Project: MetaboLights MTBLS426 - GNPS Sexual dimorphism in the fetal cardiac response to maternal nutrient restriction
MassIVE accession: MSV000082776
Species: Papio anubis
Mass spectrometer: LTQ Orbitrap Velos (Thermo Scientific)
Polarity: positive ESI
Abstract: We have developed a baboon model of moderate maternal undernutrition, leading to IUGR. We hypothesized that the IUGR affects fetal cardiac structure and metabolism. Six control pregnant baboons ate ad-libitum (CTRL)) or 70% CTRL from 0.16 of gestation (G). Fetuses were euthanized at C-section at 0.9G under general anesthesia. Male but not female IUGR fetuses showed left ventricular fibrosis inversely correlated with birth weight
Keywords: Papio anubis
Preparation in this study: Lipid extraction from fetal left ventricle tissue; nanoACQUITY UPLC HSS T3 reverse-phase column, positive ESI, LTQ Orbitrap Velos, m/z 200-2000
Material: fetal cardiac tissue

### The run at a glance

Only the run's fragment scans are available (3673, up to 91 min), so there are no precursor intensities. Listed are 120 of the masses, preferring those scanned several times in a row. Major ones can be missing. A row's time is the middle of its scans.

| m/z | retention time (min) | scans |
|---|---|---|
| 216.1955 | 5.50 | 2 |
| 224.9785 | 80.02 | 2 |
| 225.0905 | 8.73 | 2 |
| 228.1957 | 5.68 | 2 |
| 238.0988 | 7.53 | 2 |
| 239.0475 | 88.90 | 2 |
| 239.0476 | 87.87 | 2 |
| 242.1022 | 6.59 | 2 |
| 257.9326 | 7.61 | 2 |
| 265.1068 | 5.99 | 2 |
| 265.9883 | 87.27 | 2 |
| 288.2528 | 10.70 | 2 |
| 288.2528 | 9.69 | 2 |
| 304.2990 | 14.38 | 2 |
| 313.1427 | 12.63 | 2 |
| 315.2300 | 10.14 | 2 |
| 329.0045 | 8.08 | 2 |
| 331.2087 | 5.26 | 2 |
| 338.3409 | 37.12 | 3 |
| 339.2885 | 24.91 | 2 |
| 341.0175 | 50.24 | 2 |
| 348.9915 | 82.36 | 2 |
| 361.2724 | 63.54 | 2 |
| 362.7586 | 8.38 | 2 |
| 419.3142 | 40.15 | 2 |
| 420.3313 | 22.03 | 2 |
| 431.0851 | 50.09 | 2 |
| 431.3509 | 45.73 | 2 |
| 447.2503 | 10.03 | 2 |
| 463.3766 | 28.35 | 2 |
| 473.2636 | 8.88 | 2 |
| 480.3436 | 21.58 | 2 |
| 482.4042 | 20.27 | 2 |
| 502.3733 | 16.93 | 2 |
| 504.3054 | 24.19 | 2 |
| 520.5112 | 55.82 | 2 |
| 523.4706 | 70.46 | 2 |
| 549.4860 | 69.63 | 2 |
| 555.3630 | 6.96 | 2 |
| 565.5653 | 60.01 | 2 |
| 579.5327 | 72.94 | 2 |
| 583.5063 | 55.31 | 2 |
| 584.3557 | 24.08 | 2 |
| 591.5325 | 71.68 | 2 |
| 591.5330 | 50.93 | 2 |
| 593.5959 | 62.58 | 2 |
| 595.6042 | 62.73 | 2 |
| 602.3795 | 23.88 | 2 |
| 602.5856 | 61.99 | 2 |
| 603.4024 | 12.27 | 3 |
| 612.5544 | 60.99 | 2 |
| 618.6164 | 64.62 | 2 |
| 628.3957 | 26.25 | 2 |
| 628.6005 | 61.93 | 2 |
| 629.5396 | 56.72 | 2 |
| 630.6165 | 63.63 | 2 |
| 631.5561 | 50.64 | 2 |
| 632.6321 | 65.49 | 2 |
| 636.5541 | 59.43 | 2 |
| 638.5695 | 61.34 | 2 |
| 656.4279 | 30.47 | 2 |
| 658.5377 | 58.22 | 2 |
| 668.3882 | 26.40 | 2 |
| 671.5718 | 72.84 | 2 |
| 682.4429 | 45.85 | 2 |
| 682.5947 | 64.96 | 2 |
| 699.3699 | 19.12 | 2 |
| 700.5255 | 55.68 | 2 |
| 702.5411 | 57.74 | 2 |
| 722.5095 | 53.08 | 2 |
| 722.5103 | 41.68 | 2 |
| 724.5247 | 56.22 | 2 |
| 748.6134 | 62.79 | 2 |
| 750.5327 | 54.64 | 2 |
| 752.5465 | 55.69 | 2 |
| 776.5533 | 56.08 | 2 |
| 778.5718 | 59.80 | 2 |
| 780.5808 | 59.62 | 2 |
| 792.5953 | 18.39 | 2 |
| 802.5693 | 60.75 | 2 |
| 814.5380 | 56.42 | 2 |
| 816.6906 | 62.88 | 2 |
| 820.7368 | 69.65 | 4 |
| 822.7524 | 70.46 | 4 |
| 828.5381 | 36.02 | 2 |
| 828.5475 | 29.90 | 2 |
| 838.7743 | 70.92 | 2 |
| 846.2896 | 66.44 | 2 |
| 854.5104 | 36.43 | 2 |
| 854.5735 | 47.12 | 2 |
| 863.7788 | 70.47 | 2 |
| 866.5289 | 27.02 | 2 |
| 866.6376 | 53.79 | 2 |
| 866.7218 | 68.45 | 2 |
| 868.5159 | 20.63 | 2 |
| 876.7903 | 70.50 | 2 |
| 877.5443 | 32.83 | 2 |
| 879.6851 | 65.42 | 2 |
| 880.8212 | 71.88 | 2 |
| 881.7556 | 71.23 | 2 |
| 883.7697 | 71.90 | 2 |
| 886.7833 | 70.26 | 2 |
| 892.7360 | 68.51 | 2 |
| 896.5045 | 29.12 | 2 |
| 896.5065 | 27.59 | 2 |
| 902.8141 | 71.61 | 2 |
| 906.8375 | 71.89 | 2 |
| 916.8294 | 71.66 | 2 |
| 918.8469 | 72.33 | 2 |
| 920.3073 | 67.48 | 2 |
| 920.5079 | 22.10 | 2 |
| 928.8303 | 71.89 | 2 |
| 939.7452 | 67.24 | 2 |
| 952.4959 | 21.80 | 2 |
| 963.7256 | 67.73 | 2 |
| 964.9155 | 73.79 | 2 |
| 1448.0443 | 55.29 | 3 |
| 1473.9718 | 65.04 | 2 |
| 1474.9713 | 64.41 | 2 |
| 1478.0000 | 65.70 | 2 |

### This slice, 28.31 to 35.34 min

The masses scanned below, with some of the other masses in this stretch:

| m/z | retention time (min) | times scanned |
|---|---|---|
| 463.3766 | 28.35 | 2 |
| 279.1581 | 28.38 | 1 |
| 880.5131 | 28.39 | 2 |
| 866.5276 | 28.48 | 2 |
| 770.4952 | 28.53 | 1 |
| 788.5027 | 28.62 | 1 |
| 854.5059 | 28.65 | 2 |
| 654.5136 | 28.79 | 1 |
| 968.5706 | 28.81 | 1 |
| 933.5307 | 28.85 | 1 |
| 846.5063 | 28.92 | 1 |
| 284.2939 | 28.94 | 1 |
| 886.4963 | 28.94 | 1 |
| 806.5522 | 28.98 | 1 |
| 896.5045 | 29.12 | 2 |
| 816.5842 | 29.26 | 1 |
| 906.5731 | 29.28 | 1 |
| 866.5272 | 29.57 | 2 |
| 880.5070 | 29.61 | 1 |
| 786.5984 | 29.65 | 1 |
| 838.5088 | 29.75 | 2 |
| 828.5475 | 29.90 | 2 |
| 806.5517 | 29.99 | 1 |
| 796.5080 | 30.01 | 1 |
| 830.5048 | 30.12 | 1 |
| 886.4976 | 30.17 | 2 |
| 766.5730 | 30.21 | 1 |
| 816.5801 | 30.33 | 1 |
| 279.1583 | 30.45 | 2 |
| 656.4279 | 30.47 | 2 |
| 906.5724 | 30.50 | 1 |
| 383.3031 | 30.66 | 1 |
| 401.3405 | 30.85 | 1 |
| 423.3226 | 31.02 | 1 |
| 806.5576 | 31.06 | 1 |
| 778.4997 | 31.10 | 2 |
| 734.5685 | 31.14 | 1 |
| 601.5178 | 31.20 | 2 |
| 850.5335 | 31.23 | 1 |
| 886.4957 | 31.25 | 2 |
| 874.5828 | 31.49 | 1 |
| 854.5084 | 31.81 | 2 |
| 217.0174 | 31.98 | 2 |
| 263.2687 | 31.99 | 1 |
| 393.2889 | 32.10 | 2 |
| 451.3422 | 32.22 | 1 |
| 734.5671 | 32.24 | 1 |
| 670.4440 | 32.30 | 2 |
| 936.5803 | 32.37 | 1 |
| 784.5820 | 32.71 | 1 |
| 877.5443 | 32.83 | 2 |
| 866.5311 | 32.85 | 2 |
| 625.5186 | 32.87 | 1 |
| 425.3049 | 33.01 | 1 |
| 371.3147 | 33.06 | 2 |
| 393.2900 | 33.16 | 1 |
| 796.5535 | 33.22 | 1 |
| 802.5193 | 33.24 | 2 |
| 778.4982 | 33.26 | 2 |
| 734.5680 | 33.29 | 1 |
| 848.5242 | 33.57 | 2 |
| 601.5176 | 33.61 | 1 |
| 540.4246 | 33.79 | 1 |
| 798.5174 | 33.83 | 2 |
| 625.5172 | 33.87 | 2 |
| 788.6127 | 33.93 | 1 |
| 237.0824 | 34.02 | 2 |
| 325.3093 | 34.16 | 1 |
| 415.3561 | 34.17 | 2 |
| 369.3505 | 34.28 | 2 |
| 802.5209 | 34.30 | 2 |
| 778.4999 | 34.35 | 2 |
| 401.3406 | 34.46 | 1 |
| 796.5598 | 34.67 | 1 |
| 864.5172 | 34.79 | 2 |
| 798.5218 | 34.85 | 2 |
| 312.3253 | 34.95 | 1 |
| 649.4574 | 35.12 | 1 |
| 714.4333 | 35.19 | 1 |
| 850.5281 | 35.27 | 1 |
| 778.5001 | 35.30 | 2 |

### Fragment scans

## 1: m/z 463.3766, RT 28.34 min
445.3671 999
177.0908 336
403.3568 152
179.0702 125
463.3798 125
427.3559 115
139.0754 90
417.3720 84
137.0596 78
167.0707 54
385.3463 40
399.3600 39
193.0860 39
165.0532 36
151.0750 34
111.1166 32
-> Likely formula C29H50O4 ([M+H]+, ion C29H51O4+).
Chance of each structure for C29H50O4 [M+H]+:
- 0.12 CC1=C(C)C(=O)C2(CCC(C)(O)CCCC(C)CCCC(C)CCCC(C)C)OC2(C)C1=O
- 0.11 Alpha-Tocospiro A, CC(=O)C1(O)C(C)=C(C)C(=O)C12CCC(C)(CCCC(C)CCCC(C)CCCC(C)C)O2
- 0.11 CC1=C(CCC(C)(O)CCCC(C)CCCC(C)CCCC(C)C)C(=O)C2(C)OC2(C)C1=O
- 0.05 CC(=O)C12OC(C)(CCCC(C)CCCC(C)CCCC(C)C)CCC1(O)C(=O)C(C)=C2C
- 0.03 CC1=C2CCC(C)(CCCC(C)CCCC(C)CCCC(C)C)OC23OC3(C)C(C)(O)C1=O
- 0.58 not listed
Peak assignments:
- 137.0596: C8H9O2+
- 139.0754: C8H11O2+
- 167.0707: C9H11O3+
- 177.0908: C11H13O2+
- 179.0702: C10H11O3+
- 403.3568: C27H47O2+
- 417.3720: C28H49O2+
- 427.3559: C29H47O2+
- 445.3671: C29H49O3+
- 463.3798: C29H51O4+ precursor

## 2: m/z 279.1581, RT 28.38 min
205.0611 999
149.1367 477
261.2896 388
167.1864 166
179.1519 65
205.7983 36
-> Tentative composition C16H23O4+. A better scan would help confirm this. Some main peaks are unassigned, so the spectrum may be mixed.

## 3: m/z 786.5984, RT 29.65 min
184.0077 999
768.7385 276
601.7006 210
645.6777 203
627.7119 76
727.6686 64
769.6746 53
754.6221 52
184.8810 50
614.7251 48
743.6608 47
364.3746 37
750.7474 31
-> Tentative composition C44H85NO8P+.

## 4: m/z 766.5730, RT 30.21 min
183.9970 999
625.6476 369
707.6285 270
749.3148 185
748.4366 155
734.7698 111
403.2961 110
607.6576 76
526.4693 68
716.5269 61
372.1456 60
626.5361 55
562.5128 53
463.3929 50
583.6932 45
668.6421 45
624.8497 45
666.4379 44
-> Tentative composition C44H81NO7P+. Some main peaks are unassigned, so the spectrum may be mixed.

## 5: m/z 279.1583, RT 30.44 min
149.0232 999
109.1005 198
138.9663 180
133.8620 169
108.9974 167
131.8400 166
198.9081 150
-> Likely formula C16H22O4 ([M+H]+, ion C16H23O4+). Likely class: Benzene and substituted derivatives.
Peak assignments:
- 109.1005: C8H13+
- 149.0232: C8H5O3+

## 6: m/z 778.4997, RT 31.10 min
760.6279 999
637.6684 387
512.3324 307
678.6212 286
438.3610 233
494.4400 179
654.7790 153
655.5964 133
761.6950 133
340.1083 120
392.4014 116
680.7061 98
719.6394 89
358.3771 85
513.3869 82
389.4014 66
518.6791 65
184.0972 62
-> Tentative composition C43H73NO9P+. A better scan would help confirm this. Some main peaks are unassigned, so the spectrum may be mixed.

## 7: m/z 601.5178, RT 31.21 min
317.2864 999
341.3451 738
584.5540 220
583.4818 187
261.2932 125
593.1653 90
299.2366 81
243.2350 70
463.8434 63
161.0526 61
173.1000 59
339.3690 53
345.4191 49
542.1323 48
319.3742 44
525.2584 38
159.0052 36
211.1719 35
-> Tentative composition C39H69O4+. Some main peaks are unassigned, so the spectrum may be mixed.

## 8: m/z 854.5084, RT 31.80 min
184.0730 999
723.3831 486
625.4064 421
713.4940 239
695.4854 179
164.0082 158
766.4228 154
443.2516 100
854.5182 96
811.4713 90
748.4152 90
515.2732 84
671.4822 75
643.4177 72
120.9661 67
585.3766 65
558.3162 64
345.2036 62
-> Tentative composition C43H78NNaO12P+. This ion alone may not settle the call.
Peak assignments:
- 164.0082: C2H8NNaO4P+
- 515.2732: C24H45NaO8P+
- 713.4940: C41H70NaO8+
- 723.3831: C36H61NaO11P+
- 766.4228: C38H66NNaO11P+
- 811.4713: C41H73NaO12P+
- 854.5182: C43H78NNaO12P+ precursor

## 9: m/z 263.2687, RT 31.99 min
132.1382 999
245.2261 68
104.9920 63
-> Tentative composition C14H35N2O2+.
Peak assignments:
- 132.1382: C7H18NO+

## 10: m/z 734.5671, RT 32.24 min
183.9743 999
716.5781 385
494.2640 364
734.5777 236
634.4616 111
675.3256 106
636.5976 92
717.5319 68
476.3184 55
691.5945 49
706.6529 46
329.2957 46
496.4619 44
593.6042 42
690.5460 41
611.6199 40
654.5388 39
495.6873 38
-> Tentative composition C40H81NO8P+. Some main peaks are unassigned, so the spectrum may be mixed.

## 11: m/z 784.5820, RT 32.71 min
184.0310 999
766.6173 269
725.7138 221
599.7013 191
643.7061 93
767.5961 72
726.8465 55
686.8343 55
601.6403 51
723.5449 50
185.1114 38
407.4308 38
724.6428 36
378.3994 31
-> A weak lead: PC 36:3, C44H82NO8P, [M+H]+.

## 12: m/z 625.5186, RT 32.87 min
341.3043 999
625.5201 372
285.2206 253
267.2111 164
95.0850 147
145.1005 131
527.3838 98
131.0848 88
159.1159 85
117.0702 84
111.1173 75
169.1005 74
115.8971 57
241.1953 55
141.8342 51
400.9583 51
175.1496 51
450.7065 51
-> Tentative composition C41H69O4+.
Peak assignments:
- 95.0850: C7H11+
- 111.1173: C8H15+
- 117.0702: C9H9+
- 131.0848: C10H11+
- 145.1005: C11H13+
- 159.1159: C12H15+
- 169.1005: C13H13+
- 241.1953: C18H25+
- 267.2111: C20H27+
- 285.2206: C20H29O+
- 341.3043: C21H41O3+
- 625.5201: C41H69O4+ precursor

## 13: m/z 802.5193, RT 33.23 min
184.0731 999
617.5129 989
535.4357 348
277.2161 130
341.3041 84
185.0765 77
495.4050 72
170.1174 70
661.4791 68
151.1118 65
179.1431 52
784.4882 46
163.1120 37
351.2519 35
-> Probably PS 36:3;O, C42H76NO11P, as [M+H]+.
Peak assignments:
- 151.1118: C10H15O+
- 170.1174: C9H16NO2+
- 179.1431: C12H19O+
- 184.0731: C5H15NO4P+
- 277.2161: C18H29O2+
- 341.3041: C21H41O3+
- 495.4050: C30H55O5+
- 535.4357: C33H59O5+
- 617.5129: C39H69O5+
- 661.4791: C36H70O8P+

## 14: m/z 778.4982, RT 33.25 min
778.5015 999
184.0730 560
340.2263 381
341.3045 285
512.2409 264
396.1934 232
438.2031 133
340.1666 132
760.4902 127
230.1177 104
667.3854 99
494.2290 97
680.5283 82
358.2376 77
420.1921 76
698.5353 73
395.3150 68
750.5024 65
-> Tentative composition C43H73NO9P+.
Peak assignments:
- 184.0730: C5H15NO4P+
- 230.1177: C14H16NO2+
- 340.1666: C17H27NO4P+
- 340.2263: C22H30NO2+
- 341.3045: C21H41O3+
- 358.2376: C22H32NO3+
- 395.3150: C24H43O4+
- 420.1921: C22H31NO5P+
- 438.2031: C22H33NO6P+
- 494.2290: C25H37NO7P+
- 512.2409: C25H39NO8P+
- 667.3854: C35H58NO9P+•
- 698.5353: C43H72NO6+
- 750.5024: C42H73NO8P+
- 760.4902: C43H71NO8P+
- 778.5015: C43H73NO9P+ precursor

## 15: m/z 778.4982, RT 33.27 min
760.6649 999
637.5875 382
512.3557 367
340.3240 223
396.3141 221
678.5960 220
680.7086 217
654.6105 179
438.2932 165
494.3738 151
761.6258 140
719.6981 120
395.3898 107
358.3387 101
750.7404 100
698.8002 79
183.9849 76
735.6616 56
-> Tentative composition C43H73NO9P+. A better scan would help confirm this. Some main peaks are unassigned, so the spectrum may be mixed.

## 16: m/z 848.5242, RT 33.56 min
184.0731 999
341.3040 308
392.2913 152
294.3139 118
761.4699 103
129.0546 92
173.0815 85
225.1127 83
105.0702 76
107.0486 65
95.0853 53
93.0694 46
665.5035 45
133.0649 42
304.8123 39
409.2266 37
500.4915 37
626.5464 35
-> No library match. No formula scored well. Fragments with one fitting formula: 129.0546 C6H9O3+, 105.0702 C8H9+, 95.0853 C7H11+.

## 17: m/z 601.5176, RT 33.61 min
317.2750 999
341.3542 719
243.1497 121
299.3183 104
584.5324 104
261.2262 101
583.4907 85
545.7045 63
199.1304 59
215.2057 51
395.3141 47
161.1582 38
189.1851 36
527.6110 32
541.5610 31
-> Tentative composition C39H69O4+. Some main peaks are unassigned, so the spectrum may be mixed.

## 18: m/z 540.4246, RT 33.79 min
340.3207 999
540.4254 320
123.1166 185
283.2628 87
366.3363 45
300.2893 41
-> Composition C31H58NO6+; not identified further. Likely class: Fatty Acyls.
Peak assignments:
- 123.1166: C9H15+
- 283.2628: C18H35O2+
- 300.2893: C18H38NO2+
- 340.3207: C21H42NO2+
- 366.3363: C23H44NO2+
- 540.4254: C31H58NO6+ precursor

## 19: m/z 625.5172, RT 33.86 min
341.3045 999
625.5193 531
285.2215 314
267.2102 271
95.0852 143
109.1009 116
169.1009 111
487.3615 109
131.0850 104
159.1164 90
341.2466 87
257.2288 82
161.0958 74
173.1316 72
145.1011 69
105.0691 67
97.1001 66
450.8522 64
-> Tentative composition C41H69O4+.
Peak assignments:
- 95.0852: C7H11+
- 97.1001: C7H13+
- 105.0691: C8H9+
- 109.1009: C8H13+
- 131.0850: C10H11+
- 145.1011: C11H13+
- 159.1164: C12H15+
- 161.0958: C11H13O+
- 169.1009: C13H13+
- 173.1316: C13H17+
- 267.2102: C20H27+
- 285.2215: C20H29O+
- 341.2466: C23H33O2+
- 341.3045: C21H41O3+
- 625.5193: C41H69O4+ precursor

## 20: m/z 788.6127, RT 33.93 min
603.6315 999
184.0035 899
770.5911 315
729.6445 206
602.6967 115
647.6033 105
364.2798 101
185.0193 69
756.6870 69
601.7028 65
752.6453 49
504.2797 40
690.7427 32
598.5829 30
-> Tentative composition C44H87NO8P+.

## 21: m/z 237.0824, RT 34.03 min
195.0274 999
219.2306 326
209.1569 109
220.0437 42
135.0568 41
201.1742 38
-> Reads as inorganic or metal-containing ion. A better scan would help confirm this.

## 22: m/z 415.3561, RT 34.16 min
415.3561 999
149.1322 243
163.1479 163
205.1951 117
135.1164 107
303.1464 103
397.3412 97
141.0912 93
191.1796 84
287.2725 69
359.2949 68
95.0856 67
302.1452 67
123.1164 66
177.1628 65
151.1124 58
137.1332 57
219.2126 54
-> Composition C28H47O2+; not identified further. A better scan would help confirm this.
Peak assignments:
- 95.0856: C7H11+
- 123.1164: C9H15+
- 135.1164: C10H15+
- 137.1332: C10H17+
- 141.0912: C8H13O2+
- 149.1322: C11H17+
- 151.1124: C10H15O+
- 163.1479: C12H19+
- 177.1628: C13H21+
- 191.1796: C14H23+
- 205.1951: C15H25+
- 287.2725: C21H35+
- 359.2949: C24H39O2+
- 415.3561: C28H47O2+ precursor

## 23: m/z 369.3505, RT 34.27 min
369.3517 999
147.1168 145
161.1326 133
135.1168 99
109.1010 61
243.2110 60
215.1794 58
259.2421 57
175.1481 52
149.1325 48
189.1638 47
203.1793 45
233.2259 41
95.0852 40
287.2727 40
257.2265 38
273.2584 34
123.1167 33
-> Composition C27H45+; not identified further. Likely class: Steroids and steroid derivatives.
Peak assignments:
- 95.0852: C7H11+
- 109.1010: C8H13+
- 123.1167: C9H15+
- 135.1168: C10H15+
- 147.1168: C11H15+
- 149.1325: C11H17+
- 161.1326: C12H17+
- 175.1481: C13H19+
- 189.1638: C14H21+
- 203.1793: C15H23+
- 215.1794: C16H23+
- 233.2259: C17H29+
- 243.2110: C18H27+
- 257.2265: C19H29+
- 259.2421: C19H31+
- 273.2584: C20H33+
- 287.2727: C21H35+
- 369.3517: C27H45+ precursor

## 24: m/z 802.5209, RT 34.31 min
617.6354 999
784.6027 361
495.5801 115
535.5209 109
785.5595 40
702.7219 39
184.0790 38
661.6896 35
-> Composition C42H77NO11P+; not identified further. A better scan would help confirm this. Some main peaks are unassigned, so the spectrum may be mixed.

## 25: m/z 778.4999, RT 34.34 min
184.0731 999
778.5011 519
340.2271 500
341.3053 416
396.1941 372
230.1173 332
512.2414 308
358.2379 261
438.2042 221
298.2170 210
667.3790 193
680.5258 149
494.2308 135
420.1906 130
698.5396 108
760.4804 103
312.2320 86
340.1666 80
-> Tentative composition C43H73NO9P+.
Peak assignments:
- 184.0731: C5H15NO4P+
- 230.1173: C14H16NO2+
- 298.2170: C20H28NO+
- 312.2320: C21H30NO+
- 340.1666: C17H27NO4P+
- 340.2271: C22H30NO2+
- 341.3053: C21H41O3+
- 358.2379: C22H32NO3+
- 438.2042: C22H33NO6P+
- 494.2308: C25H37NO7P+
- 512.2414: C25H39NO8P+
- 680.5258: C43H70NO5+
- 778.5011: C43H73NO9P+ precursor

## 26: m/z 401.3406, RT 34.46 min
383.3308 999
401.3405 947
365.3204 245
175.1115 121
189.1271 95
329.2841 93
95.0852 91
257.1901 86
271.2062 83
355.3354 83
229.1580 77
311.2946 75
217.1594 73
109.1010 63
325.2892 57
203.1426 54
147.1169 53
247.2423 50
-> Composition C27H45O2+; not identified further. Likely class: Steroids and steroid derivatives.
Peak assignments:
- 95.0852: C7H11+
- 109.1010: C8H13+
- 147.1169: C11H15+
- 175.1115: C12H15O+
- 189.1271: C13H17O+
- 203.1426: C14H19O+
- 217.1594: C15H21O+
- 229.1580: C16H21O+
- 247.2423: C18H31+
- 257.1901: C18H25O+
- 271.2062: C19H27O+
- 311.2946: C20H39O2+
- 325.2892: C24H37+
- 329.2841: C23H37O+
- 355.3354: C26H43+
- 365.3204: C27H41+
- 383.3308: C27H43O+
- 401.3405: C27H45O2+ precursor

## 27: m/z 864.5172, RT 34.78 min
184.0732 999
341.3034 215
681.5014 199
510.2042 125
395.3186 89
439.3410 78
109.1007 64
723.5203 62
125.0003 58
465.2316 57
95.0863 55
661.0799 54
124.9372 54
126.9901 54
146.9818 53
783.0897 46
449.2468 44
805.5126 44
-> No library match. No formula scored well. Fragments with one fitting formula: 109.1007 C8H13+, 95.0863 C7H11+.

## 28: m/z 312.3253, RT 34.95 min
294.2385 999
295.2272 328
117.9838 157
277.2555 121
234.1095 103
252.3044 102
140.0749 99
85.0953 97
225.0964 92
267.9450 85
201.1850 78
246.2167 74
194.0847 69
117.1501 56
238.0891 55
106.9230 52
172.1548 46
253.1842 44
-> Tentative composition C20H42NO+. Some main peaks are unassigned, so the spectrum may be mixed.

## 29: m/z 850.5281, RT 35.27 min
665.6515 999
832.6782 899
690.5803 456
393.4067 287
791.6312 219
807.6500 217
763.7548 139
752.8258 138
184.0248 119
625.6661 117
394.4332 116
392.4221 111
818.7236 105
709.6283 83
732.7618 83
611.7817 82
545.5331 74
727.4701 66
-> Tentative composition C46H76NO13+. Some main peaks are unassigned, so the spectrum may be mixed.

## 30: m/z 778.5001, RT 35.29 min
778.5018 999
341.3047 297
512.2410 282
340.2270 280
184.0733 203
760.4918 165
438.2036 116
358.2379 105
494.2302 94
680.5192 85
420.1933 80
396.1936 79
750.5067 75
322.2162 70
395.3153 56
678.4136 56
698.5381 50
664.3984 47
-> Tentative composition C43H73NO9P+.
Peak assignments:
- 184.0733: C5H15NO4P+
- 322.2162: C22H28NO+
- 340.2270: C22H30NO2+
- 341.3047: C21H41O3+
- 358.2379: C22H32NO3+
- 395.3153: C24H43O4+
- 438.2036: C22H33NO6P+
- 494.2302: C25H37NO7P+
- 512.2410: C25H39NO8P+
- 664.3984: C36H59NO8P+
- 678.4136: C37H61NO8P+
- 698.5381: C43H72NO6+
- 750.5067: C42H73NO8P+
- 760.4918: C43H71NO8P+
- 778.5018: C43H73NO9P+ precursor

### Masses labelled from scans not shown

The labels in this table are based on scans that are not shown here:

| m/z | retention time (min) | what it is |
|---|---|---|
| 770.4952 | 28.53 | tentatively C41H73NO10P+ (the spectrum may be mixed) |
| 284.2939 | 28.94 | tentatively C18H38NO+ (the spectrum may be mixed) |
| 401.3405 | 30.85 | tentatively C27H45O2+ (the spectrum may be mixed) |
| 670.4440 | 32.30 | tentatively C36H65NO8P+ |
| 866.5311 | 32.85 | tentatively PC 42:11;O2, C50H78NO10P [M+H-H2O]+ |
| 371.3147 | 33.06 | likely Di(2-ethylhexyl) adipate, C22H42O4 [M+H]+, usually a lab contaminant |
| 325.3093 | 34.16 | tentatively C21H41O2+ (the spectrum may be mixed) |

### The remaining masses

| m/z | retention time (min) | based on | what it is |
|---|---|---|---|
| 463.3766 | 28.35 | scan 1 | probably C29H50O4 [M+H]+ |
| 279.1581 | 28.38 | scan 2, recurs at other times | tentatively C16H23O4+ (the spectrum may be mixed) (perhaps background, or a peak's tail) |
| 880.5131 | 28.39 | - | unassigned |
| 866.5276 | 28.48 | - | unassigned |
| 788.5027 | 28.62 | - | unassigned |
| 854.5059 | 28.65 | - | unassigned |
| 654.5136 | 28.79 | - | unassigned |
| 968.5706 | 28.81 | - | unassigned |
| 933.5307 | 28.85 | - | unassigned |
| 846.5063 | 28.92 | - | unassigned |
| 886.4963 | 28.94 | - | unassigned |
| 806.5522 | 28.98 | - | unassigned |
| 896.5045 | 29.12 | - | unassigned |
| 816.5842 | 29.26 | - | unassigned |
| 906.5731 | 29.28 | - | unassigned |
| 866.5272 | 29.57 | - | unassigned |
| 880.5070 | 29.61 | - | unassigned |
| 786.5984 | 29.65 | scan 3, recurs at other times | tentatively C44H85NO8P+ (perhaps background, or a peak's tail) |
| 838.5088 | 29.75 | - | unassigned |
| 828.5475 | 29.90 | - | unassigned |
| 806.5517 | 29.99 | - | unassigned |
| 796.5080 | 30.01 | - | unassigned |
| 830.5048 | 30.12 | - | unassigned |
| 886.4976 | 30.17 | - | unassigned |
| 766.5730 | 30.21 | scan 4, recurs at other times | tentatively C44H81NO7P+ (the spectrum may be mixed) (perhaps background, or a peak's tail) |
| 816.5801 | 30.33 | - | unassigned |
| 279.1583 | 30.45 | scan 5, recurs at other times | probably C16H22O4 [M+H]+ (perhaps background, or a peak's tail) |
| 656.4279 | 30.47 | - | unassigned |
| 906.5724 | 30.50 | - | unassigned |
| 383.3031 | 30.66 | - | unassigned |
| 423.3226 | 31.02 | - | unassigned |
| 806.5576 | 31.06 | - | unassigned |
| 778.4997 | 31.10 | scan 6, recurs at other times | tentatively C43H73NO9P+ (the spectrum may be mixed) (perhaps background, or a peak's tail) |
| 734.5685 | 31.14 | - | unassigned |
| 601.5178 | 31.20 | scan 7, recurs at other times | tentatively C39H69O4+ (the spectrum may be mixed) (perhaps background, or a peak's tail) |
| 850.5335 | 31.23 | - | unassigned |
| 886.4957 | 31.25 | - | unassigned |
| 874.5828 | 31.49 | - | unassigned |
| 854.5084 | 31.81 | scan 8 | tentatively C43H78NNaO12P+ |
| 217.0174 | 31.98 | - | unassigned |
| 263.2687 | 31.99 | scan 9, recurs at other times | tentatively C14H35N2O2+ (perhaps background, or a peak's tail) |
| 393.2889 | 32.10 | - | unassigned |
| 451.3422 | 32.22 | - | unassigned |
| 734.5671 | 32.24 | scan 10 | tentatively C40H81NO8P+ (the spectrum may be mixed) |
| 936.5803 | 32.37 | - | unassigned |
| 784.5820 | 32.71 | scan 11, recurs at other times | tentatively PC 36:3, C44H82NO8P [M+H]+ (perhaps background, or a peak's tail) |
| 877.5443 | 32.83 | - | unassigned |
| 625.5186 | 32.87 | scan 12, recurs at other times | tentatively C41H69O4+ (perhaps background, or a peak's tail) |
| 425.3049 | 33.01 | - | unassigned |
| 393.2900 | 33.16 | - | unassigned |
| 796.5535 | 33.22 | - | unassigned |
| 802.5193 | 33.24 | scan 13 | likely PS 36:3;O, C42H76NO11P [M+H]+ |
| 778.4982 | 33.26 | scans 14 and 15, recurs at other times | tentatively C43H73NO9P+ (perhaps background, or a peak's tail) |
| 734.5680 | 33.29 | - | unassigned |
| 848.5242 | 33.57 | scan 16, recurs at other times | unassigned (perhaps background, or a peak's tail) |
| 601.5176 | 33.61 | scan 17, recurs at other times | tentatively C39H69O4+ (the spectrum may be mixed) (perhaps background, or a peak's tail) |
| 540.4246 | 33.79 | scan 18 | C31H58NO6+ |
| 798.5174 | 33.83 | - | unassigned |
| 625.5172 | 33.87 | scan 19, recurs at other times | tentatively C41H69O4+ (perhaps background, or a peak's tail) |
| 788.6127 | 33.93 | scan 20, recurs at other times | tentatively C44H87NO8P+ (perhaps background, or a peak's tail) |
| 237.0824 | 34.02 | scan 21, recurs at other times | probably an inorganic or metal-containing ion (perhaps background, or a peak's tail) |
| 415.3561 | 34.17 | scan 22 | probably C28H47O2+ |
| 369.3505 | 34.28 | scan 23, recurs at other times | C27H45+ (perhaps background, or a peak's tail) |
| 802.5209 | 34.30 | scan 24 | probably C42H77NO11P+ (the spectrum may be mixed) |
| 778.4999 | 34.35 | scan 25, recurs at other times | tentatively C43H73NO9P+ (perhaps background, or a peak's tail) |
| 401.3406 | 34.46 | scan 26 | C27H45O2+ |
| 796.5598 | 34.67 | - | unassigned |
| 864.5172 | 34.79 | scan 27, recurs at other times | unassigned (perhaps background, or a peak's tail) |
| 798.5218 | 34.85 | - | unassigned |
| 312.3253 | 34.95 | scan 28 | tentatively C20H42NO+ (the spectrum may be mixed) |
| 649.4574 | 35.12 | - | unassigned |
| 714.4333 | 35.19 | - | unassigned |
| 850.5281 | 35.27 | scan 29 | tentatively C46H76NO13+ (the spectrum may be mixed) |
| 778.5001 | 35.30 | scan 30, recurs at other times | tentatively C43H73NO9P+ (perhaps background, or a peak's tail) |